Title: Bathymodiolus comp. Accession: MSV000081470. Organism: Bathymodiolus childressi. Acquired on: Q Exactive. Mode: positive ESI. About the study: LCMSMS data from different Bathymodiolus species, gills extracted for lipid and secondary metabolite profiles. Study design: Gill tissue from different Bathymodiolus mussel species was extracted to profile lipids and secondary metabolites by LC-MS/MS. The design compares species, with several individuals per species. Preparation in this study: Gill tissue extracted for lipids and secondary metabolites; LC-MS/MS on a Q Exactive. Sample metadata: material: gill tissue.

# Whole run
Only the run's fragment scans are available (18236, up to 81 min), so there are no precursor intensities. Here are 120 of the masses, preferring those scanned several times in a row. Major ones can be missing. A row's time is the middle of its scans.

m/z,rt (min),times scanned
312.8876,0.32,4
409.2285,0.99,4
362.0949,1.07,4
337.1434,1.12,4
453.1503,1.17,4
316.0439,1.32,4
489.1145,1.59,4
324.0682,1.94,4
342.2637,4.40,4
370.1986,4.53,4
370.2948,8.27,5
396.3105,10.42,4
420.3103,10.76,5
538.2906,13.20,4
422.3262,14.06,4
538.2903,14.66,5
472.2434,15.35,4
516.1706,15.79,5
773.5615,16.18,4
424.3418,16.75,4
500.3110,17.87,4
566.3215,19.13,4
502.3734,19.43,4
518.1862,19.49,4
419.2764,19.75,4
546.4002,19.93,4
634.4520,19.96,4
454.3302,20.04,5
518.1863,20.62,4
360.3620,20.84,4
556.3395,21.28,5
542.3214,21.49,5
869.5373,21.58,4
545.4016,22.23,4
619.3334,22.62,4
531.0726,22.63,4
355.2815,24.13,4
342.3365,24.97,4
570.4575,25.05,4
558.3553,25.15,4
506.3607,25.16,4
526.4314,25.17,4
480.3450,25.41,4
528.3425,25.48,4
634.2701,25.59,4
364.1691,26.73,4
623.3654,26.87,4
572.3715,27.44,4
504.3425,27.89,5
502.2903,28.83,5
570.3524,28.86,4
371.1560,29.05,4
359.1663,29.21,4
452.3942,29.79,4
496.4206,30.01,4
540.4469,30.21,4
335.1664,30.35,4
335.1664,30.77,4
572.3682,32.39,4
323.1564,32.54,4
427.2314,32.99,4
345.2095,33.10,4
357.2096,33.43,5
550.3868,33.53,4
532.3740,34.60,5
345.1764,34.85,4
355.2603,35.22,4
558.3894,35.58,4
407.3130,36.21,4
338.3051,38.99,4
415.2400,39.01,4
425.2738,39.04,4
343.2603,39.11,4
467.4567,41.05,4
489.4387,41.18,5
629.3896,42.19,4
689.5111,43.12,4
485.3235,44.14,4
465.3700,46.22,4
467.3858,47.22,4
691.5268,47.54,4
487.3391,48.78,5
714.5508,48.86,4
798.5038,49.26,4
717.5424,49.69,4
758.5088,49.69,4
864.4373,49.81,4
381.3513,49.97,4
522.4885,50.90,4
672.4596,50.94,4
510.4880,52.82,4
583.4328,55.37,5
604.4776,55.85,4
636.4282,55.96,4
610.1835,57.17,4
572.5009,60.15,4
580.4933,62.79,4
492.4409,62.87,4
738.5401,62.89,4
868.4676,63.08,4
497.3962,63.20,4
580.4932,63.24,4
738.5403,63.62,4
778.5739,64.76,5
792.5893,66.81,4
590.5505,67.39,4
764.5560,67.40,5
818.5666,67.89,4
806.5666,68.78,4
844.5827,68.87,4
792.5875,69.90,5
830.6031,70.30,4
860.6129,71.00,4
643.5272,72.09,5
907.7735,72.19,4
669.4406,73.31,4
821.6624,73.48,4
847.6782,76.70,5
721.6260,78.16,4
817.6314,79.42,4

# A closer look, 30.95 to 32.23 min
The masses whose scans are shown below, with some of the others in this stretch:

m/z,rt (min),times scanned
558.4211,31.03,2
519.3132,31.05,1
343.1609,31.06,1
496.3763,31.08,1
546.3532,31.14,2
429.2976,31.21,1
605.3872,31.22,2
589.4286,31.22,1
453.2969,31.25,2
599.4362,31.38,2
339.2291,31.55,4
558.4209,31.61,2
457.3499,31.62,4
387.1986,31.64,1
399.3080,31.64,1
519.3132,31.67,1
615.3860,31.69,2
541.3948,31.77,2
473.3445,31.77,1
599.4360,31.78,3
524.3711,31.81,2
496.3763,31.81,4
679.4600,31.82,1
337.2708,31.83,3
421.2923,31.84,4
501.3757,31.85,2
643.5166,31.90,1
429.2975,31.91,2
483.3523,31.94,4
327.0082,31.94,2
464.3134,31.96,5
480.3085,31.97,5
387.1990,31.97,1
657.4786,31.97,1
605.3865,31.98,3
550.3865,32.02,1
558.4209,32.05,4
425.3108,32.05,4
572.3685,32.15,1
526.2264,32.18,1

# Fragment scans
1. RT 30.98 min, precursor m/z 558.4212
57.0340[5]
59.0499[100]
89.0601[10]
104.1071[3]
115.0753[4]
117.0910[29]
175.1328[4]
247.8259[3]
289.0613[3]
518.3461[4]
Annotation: [M+NH4]+ of C27H56O10; best candidate, uncertain: PPG (9), CC(O)COC(C)COC(C)COC(C)COC(C)COC(C)COC(C)COC(C)COC(C)CO. Estimated probability 0.57. Likely class: Organooxygen compounds.
Assigned peaks: m/z 57.0340 C3H5O+ | m/z 59.0499 C3H7O+ | m/z 89.0601 C4H9O2+ | m/z 115.0753 C6H11O2+ | m/z 117.0910 C6H13O2+ | m/z 175.1328 C9H19O3+
Candidates for C27H56O10 [M+NH4]+, with the chance of each: PPG (9), CC(O)COC(C)COC(C)COC(C)COC(C)COC(C)COC(C)COC(C)COC(C)CO: 0.57 | something else: 0.43

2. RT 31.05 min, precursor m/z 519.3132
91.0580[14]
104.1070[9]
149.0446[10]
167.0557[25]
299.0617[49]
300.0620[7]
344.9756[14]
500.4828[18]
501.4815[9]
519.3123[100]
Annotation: Likely siloxane background ion. A better scan would help confirm this. Estimated probability 0.93.

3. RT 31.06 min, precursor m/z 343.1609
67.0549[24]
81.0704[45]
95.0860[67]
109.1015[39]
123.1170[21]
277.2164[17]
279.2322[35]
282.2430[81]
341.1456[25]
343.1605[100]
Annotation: Low-mass fragments fit 123.1170 C9H15+, 109.1015 C8H13+, 95.0860 C7H11+, 81.0704 C6H9+, 67.0549 C5H7+. No confident formula. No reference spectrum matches.

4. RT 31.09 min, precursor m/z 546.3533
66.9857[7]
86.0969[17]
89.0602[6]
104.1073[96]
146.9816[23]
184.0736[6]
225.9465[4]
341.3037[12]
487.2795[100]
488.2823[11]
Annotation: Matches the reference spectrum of LPC 18:0: C26H54NO7P, ion [M+Na]+. (lysophosphatidylcholine).
Assigned peaks: m/z 86.0969 C5H12N+ | m/z 104.1073 C5H14NO+ | m/z 146.9816 C2H5NaO4P+ | m/z 487.2795 C23H45NaO7P+ (C3H9N lost)

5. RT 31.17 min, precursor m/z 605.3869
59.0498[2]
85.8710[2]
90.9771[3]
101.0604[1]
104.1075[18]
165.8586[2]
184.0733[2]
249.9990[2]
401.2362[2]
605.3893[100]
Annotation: Low-mass fragments fit 104.1075 C5H14NO+, 101.0604 C5H9O2+, 59.0498 C3H7O+. Often a marker: 104.1075 (choline); isomers are possible. No confident formula. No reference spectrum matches.

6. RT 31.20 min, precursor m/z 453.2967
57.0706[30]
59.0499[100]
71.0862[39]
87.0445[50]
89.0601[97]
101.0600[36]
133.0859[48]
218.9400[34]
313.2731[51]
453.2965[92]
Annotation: Low-mass fragments fit 133.0859 C6H13O3+, 101.0600 C5H9O2+, 89.0601 C4H9O2+, 87.0445 C4H7O2+, 71.0862 C5H11+. Often a marker: 133.0859 (polyethylene glycol unit), 89.0601 (polyethylene glycol unit); isomers are possible. No confident formula. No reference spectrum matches.

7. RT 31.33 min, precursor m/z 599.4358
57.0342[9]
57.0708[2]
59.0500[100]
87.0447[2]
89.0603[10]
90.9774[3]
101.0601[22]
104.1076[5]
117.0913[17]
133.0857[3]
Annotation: Tentatively CC(O)COC(C)COC(C)COC(C)COC(C)COCC(C)OCC(C)OCC(C)OCC(C)OCC(C)O or a related isomer (C30H62O11, [M+H]+). Estimated probability 0.52. Likely class: Organooxygen compounds.
Assigned peaks: m/z 57.0342 C3H5O+ | m/z 59.0500 C3H7O+ | m/z 89.0603 C4H9O2+ | m/z 101.0601 C5H9O2+ | m/z 117.0913 C6H13O2+

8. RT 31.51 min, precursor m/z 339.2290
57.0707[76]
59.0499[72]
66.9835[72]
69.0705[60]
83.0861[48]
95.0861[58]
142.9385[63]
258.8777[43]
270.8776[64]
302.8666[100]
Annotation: Low-mass fragments fit 95.0861 C7H11+, 83.0861 C6H11+, 69.0705 C5H9+. No confident formula. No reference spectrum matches.

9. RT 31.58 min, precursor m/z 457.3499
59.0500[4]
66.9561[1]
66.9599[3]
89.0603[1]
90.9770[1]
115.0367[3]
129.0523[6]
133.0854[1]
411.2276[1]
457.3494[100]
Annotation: Likely formula C24H50O6 ([M+Na]+, ion C24H50NaO6+). A better scan would help confirm this. Estimated probability 0.70.
Assigned peaks: m/z 59.0500 C3H7O+ | m/z 115.0367 C3H8NaO3+ | m/z 129.0523 C4H10NaO3+ | m/z 457.3494 C24H50NaO6+ (precursor)

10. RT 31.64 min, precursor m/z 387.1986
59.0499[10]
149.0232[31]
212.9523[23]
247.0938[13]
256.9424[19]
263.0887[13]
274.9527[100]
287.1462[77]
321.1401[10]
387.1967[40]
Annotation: No confident formula. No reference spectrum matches.

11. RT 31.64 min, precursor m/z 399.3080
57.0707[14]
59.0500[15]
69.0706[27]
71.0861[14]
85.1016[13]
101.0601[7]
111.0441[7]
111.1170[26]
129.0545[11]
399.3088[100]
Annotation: Low-mass fragments fit 129.0545 C6H9O3+, 111.1170 C8H15+, 111.0441 C6H7O2+, 101.0601 C5H9O2+, 85.1016 C6H13+, 71.0861 C5H11+, 69.0706 C5H9+. No confident formula. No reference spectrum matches.

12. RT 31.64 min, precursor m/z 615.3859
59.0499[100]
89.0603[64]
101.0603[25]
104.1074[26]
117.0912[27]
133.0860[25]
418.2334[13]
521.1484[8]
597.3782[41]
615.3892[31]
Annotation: Ion formula probably C34H56NaO8+. Estimated probability 0.66.
Assigned peaks: m/z 59.0499 C3H7O+ | m/z 101.0603 C5H9O2+ | m/z 117.0912 C6H13O2+ | m/z 418.2334 C22H35NaO6+• | m/z 597.3782 C34H54NaO7+ (H2O lost) | m/z 615.3892 C34H56NaO8+ (precursor)

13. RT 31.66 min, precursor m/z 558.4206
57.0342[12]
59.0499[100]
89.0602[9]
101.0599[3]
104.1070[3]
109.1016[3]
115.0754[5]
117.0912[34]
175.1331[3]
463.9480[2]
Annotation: [M+NH4]+ of C27H56O10; best candidate, uncertain: PPG (9), CC(O)COC(C)COC(C)COC(C)COC(C)COC(C)COC(C)COC(C)COC(C)CO. Estimated probability 0.57. Likely class: Organooxygen compounds.
Assigned peaks: m/z 57.0342 C3H5O+ | m/z 59.0499 C3H7O+ | m/z 89.0602 C4H9O2+ | m/z 115.0754 C6H11O2+ | m/z 117.0912 C6H13O2+
Candidates for C27H56O10 [M+NH4]+, with the chance of each: PPG (9), CC(O)COC(C)COC(C)COC(C)COC(C)COC(C)COC(C)COC(C)COC(C)CO: 0.57 | something else: 0.43

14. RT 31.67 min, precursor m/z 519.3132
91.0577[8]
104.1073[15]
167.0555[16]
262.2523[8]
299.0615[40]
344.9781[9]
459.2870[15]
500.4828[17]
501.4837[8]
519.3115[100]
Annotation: Likely siloxane background ion. A better scan would help confirm this. Estimated probability 0.93.

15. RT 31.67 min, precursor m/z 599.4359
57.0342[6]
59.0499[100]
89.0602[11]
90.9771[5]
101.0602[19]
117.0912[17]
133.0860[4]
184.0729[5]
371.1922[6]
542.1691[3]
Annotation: Tentatively CC(O)COC(C)COC(C)COC(C)COC(C)COCC(C)OCC(C)OCC(C)OCC(C)OCC(C)O or a related isomer (C30H62O11, [M+H]+). Estimated probability 0.52. Likely class: Organooxygen compounds.
Assigned peaks: m/z 57.0342 C3H5O+ | m/z 59.0499 C3H7O+ | m/z 89.0602 C4H9O2+ | m/z 101.0602 C5H9O2+ | m/z 117.0912 C6H13O2+ | m/z 371.1922 C15H31O10+

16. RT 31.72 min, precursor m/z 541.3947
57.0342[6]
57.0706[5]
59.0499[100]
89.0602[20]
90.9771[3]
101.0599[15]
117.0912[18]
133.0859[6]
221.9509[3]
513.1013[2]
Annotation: Likely PPG (9), CC(O)COC(C)COC(C)COC(C)COC(C)COC(C)COC(C)COC(C)COC(C)CO or a close isomer (C27H56O10, [M+H]+). Estimated probability 0.77. Likely class: Organooxygen compounds.
Assigned peaks: m/z 57.0342 C3H5O+ | m/z 57.0706 C4H9+ | m/z 59.0499 C3H7O+ | m/z 89.0602 C4H9O2+ | m/z 101.0599 C5H9O2+ | m/z 117.0912 C6H13O2+ | m/z 133.0859 C6H13O3+
Candidates for C27H56O10 [M+H]+, with the chance of each: PPG (9), CC(O)COC(C)COC(C)COC(C)COC(C)COC(C)COC(C)COC(C)COC(C)CO: 0.50 | something else: 0.50

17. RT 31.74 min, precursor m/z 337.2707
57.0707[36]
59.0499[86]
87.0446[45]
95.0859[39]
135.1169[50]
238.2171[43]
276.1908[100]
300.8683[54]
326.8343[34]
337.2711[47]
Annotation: Low-mass fragments fit 135.1169 C10H15+, 95.0859 C7H11+, 87.0446 C4H7O2+. No confident formula. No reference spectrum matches.

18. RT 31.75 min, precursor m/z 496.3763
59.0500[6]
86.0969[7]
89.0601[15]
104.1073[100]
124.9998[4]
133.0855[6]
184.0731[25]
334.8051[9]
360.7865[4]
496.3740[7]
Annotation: Tentatively the lipid LPC O-17:0 (C25H54NO6P, [M+H]+). Estimated probability 0.61.
Assigned peaks: m/z 59.0500 C3H7O+ | m/z 86.0969 C5H12N+ | m/z 104.1073 C5H14NO+ | m/z 124.9998 C2H6O4P+ | m/z 184.0731 C5H15NO4P+ | m/z 496.3740 C25H55NO6P+ (precursor)

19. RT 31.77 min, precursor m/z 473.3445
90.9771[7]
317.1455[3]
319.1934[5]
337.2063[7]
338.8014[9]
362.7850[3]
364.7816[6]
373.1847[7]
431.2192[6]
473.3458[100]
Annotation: No confident formula. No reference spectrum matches.

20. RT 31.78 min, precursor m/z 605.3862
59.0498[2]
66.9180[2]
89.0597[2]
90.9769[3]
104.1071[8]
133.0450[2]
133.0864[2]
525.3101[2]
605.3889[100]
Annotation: Low-mass fragments fit 133.0864 C6H13O3+, 104.1071 C5H14NO+, 89.0597 C4H9O2+, 59.0498 C3H7O+. Often a marker: 133.0864 (polyethylene glycol unit), 104.1071 (choline), 89.0597 (polyethylene glycol unit); isomers are possible. No confident formula. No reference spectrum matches.

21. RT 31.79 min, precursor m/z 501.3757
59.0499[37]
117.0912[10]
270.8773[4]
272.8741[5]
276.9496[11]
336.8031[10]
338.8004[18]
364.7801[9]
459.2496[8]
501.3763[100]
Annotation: Low-mass fragments fit 117.0912 C6H13O2+. No confident formula. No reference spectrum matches.

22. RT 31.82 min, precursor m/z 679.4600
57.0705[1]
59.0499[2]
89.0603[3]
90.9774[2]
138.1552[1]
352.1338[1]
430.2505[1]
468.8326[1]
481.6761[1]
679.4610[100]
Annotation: Ion formula C33H68NaO12+; adduct and structure open. This ion alone may not settle the call.

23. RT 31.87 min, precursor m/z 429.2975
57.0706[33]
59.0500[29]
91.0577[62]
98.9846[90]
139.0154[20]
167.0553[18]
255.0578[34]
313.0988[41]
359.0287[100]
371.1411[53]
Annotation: Low-mass fragments fit 57.0706 C4H9+. No confident formula. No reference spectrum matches.

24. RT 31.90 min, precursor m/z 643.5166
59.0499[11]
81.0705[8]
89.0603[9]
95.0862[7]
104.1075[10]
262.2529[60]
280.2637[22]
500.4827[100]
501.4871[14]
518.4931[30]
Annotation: Tentatively CCCCCCCCCC=CCCC=CC(O)C(COP(=O)(O)CCN)NC(=O)CCCCCCCCCCCCCCC or a related isomer (C36H71N2O5P, [M+H]+). Estimated probability 0.52. Likely class: Sphingolipids.
Assigned peaks: m/z 59.0499 C3H7O+ | m/z 81.0705 C6H9+ | m/z 95.0862 C7H11+ | m/z 104.1075 C5H14NO+ | m/z 262.2529 C18H32N+ | m/z 280.2637 C18H34NO+ | m/z 500.4827 C34H62NO+ | m/z 518.4931 C34H64NO2+ (C2H8NO3P lost)
Candidates for C36H71N2O5P [M+H]+, with the chance of each: CCCCCCCCCC=CCCC=CC(O)C(COP(=O)(O)CCN)NC(=O)CCCCCCCCCCCCCCC: 0.38 | something else: 0.62

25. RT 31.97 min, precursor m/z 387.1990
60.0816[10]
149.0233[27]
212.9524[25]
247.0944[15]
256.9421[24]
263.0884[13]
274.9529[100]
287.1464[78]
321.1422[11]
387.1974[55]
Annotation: Low-mass fragments fit 149.0233 C8H5O3+. Often a marker: 149.0233 (phthalate); isomers are possible. No confident formula. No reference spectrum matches.

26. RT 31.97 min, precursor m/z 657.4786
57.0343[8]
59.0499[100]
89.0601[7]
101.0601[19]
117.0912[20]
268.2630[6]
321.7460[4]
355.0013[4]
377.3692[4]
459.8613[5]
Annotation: Likely PPG (11), CC(O)COC(C)COC(C)COC(C)COC(C)COC(C)COC(C)COC(C)COC(C)COC(C)COC(C)CO (C33H68O12, [M+H]+). Estimated probability 0.88. Likely class: Organooxygen compounds.
Assigned peaks: m/z 57.0343 C3H5O+ | m/z 59.0499 C3H7O+ | m/z 89.0601 C4H9O2+ (piece *COC(C)CO) | m/z 101.0601 C5H9O2+ | m/z 117.0912 C6H13O2+
Candidates for C33H68O12 [M+H]+, with the chance of each: PPG (11), CC(O)COC(C)COC(C)COC(C)COC(C)COC(C)COC(C)COC(C)COC(C)COC(C)COC(C)CO: 0.88 | something else: 0.12

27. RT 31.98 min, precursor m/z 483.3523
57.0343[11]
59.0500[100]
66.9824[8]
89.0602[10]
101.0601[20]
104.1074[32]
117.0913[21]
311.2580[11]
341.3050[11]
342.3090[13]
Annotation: Likely formula C24H50O9 ([M+H]+, ion C24H51O9+). Estimated probability 0.84. Likely class: Organooxygen compounds.
Assigned peaks: m/z 57.0343 C3H5O+ | m/z 59.0500 C3H7O+ | m/z 89.0602 C4H9O2+ | m/z 101.0601 C5H9O2+ | m/z 117.0913 C6H13O2+ | m/z 341.3050 C21H41O3+

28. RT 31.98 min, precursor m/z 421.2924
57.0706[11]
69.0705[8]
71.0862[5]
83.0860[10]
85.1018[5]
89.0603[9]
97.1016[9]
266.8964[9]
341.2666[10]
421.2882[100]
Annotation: Low-mass fragments fit 97.1016 C7H13+, 89.0603 C4H9O2+, 85.1018 C6H13+, 83.0860 C6H11+, 71.0862 C5H11+, 69.0705 C5H9+, 57.0706 C4H9+. Often a marker: 89.0603 (polyethylene glycol unit); isomers are possible. No confident formula. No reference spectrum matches.

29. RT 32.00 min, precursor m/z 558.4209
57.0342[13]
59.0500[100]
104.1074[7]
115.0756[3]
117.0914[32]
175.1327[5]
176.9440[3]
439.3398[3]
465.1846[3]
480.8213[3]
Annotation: [M+NH4]+ of C27H56O10; best candidate, uncertain: PPG (9), CC(O)COC(C)COC(C)COC(C)COC(C)COC(C)COC(C)COC(C)COC(C)CO. Estimated probability 0.57. Likely class: Organooxygen compounds.
Assigned peaks: m/z 57.0342 C3H5O+ | m/z 59.0500 C3H7O+ | m/z 117.0914 C6H13O2+ | m/z 175.1327 C9H19O3+
Candidates for C27H56O10 [M+NH4]+, with the chance of each: PPG (9), CC(O)COC(C)COC(C)COC(C)COC(C)COC(C)COC(C)COC(C)COC(C)CO: 0.57 | something else: 0.43

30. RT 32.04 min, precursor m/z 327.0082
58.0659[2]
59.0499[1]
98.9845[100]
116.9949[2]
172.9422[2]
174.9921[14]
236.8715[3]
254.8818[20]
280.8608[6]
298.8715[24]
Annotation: Ion formula probably C9H19Cl3O4P+. Estimated probability 0.66. Likely class: Organic phosphoric acids and derivatives.
Candidates for C9H18Cl3O4P [M+H]+, with the chance of each: Tris(1-chloro-2-propyl)phosphate, CC(CCl)OP(=O)(OC(C)CCl)OC(C)CCl: 0.22 | something else: 0.78

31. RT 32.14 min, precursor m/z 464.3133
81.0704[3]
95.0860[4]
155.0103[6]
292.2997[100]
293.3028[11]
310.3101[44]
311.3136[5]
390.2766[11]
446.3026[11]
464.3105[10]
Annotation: Likely formula C23H46NO6P ([M+H]+, ion C23H47NO6P+).

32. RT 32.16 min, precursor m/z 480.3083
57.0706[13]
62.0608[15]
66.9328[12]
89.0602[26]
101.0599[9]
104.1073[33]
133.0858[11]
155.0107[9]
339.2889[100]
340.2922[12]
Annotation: LPE 18:1, C23H46NO7P, [M+H]+; lysophosphatidylethanolamine by its class-specific fragments. Double-bond position and branching are not determined.
Assigned peaks: m/z 57.0706 C4H9+ | m/z 62.0608 C2H8NO+ | m/z 89.0602 C4H9O2+ | m/z 101.0599 C5H9O2+ | m/z 133.0858 C6H13O3+ | m/z 155.0107 C3H8O5P+

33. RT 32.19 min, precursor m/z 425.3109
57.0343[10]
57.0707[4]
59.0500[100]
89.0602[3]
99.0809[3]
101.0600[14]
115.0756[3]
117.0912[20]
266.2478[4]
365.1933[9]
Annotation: Likely PPG (7), CC(O)COC(C)COC(C)COC(C)COC(C)COC(C)COC(C)CO (C21H44O8, [M+H]+). Estimated probability 0.71. Likely class: Organooxygen compounds.
Assigned peaks: m/z 57.0343 C3H5O+ | m/z 57.0707 C4H9+ | m/z 59.0500 C3H7O+ | m/z 101.0600 C5H9O2+ | m/z 117.0912 C6H13O2+
Candidates for C21H44O8 [M+H]+, with the chance of each: PPG (7), CC(O)COC(C)COC(C)COC(C)COC(C)COC(C)COC(C)CO: 0.71 | something else: 0.29

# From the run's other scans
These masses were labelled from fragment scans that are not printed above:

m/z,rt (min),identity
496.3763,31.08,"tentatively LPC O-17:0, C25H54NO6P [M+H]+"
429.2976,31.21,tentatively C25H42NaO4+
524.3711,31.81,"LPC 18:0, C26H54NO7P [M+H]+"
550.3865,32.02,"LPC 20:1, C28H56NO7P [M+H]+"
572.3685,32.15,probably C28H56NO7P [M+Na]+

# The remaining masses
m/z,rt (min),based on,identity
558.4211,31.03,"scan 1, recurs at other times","tentatively PPG (9), C27H56O10 [M+NH4]+, usually a lab contaminant (perhaps background, or a peak's tail)"
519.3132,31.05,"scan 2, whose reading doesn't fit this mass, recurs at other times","unlabelled (perhaps background, or a peak's tail)"
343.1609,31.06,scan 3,unlabelled
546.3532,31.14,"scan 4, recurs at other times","putatively LPC 18:0, C26H54NO7P [M+Na]+ (perhaps background, or a peak's tail)"
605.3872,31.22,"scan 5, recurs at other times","unlabelled (perhaps background, or a peak's tail)"
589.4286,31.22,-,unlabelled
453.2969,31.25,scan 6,unlabelled
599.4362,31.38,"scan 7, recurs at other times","tentatively CC(O)COC(C)COC(C)COC(C)COC(C)COCC(C)OCC(C)OCC(C)OCC(C)OCC(C)O or an isomer, C30H62O11 [M+H]+, usually a lab contaminant (perhaps background, or a peak's tail)"
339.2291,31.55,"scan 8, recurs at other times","unlabelled (perhaps background, or a peak's tail)"
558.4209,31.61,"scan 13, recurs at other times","tentatively PPG (9), C27H56O10 [M+NH4]+, usually a lab contaminant (perhaps background, or a peak's tail)"
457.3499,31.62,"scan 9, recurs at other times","probably C24H50O6 [M+Na]+ (perhaps background, or a peak's tail)"
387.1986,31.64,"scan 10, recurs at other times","unlabelled (perhaps background, or a peak's tail)"
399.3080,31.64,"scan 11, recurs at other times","unlabelled (perhaps background, or a peak's tail)"
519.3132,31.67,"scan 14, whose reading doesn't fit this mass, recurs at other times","unlabelled (perhaps background, or a peak's tail)"
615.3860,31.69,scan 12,tentatively C34H56NaO8+
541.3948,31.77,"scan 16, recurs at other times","likely PPG (9) or an isomer, C27H56O10 [M+H]+, usually a lab contaminant (perhaps background, or a peak's tail)"
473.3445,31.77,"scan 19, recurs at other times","unlabelled (perhaps background, or a peak's tail)"
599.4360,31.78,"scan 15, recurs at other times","tentatively CC(O)COC(C)COC(C)COC(C)COC(C)COCC(C)OCC(C)OCC(C)OCC(C)OCC(C)O or an isomer, C30H62O11 [M+H]+, usually a lab contaminant (perhaps background, or a peak's tail)"
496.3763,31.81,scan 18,"tentatively LPC O-17:0, C25H54NO6P [M+H]+"
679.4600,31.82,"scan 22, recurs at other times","probably C33H68NaO12+ (perhaps background, or a peak's tail)"
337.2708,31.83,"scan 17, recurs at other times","unlabelled (perhaps background, or a peak's tail)"
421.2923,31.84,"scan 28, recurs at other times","unlabelled (perhaps background, or a peak's tail)"
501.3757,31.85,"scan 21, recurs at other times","unlabelled (perhaps background, or a peak's tail)"
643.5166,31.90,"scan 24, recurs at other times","tentatively CCCCCCCCCC=CCCC=CC(O)C(COP(=O)(O)CCN)NC(=O)CCCCCCCCCCCCCCC or an isomer, C36H71N2O5P [M+H]+ (perhaps background, or a peak's tail)"
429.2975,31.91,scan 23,unlabelled
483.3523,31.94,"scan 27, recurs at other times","probably C24H50O9 [M+H]+ (perhaps background, or a peak's tail)"
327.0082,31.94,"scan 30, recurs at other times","tentatively C9H19Cl3O4P+ (perhaps background, or a peak's tail)"
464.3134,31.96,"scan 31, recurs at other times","probably C23H46NO6P [M+H]+ (perhaps background, or a peak's tail)"
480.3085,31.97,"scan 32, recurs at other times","LPE 18:1, C23H46NO7P [M+H]+ (perhaps background, or a peak's tail)"
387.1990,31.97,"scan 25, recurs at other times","unlabelled (perhaps background, or a peak's tail)"
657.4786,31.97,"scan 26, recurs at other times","likely PPG (11), C33H68O12 [M+H]+, usually a lab contaminant (perhaps background, or a peak's tail)"
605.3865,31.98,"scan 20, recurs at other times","unlabelled (perhaps background, or a peak's tail)"
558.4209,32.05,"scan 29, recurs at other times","tentatively PPG (9), C27H56O10 [M+NH4]+, usually a lab contaminant (perhaps background, or a peak's tail)"
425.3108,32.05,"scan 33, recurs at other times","likely PPG (7), C21H44O8 [M+H]+, usually a lab contaminant (perhaps background, or a peak's tail)"
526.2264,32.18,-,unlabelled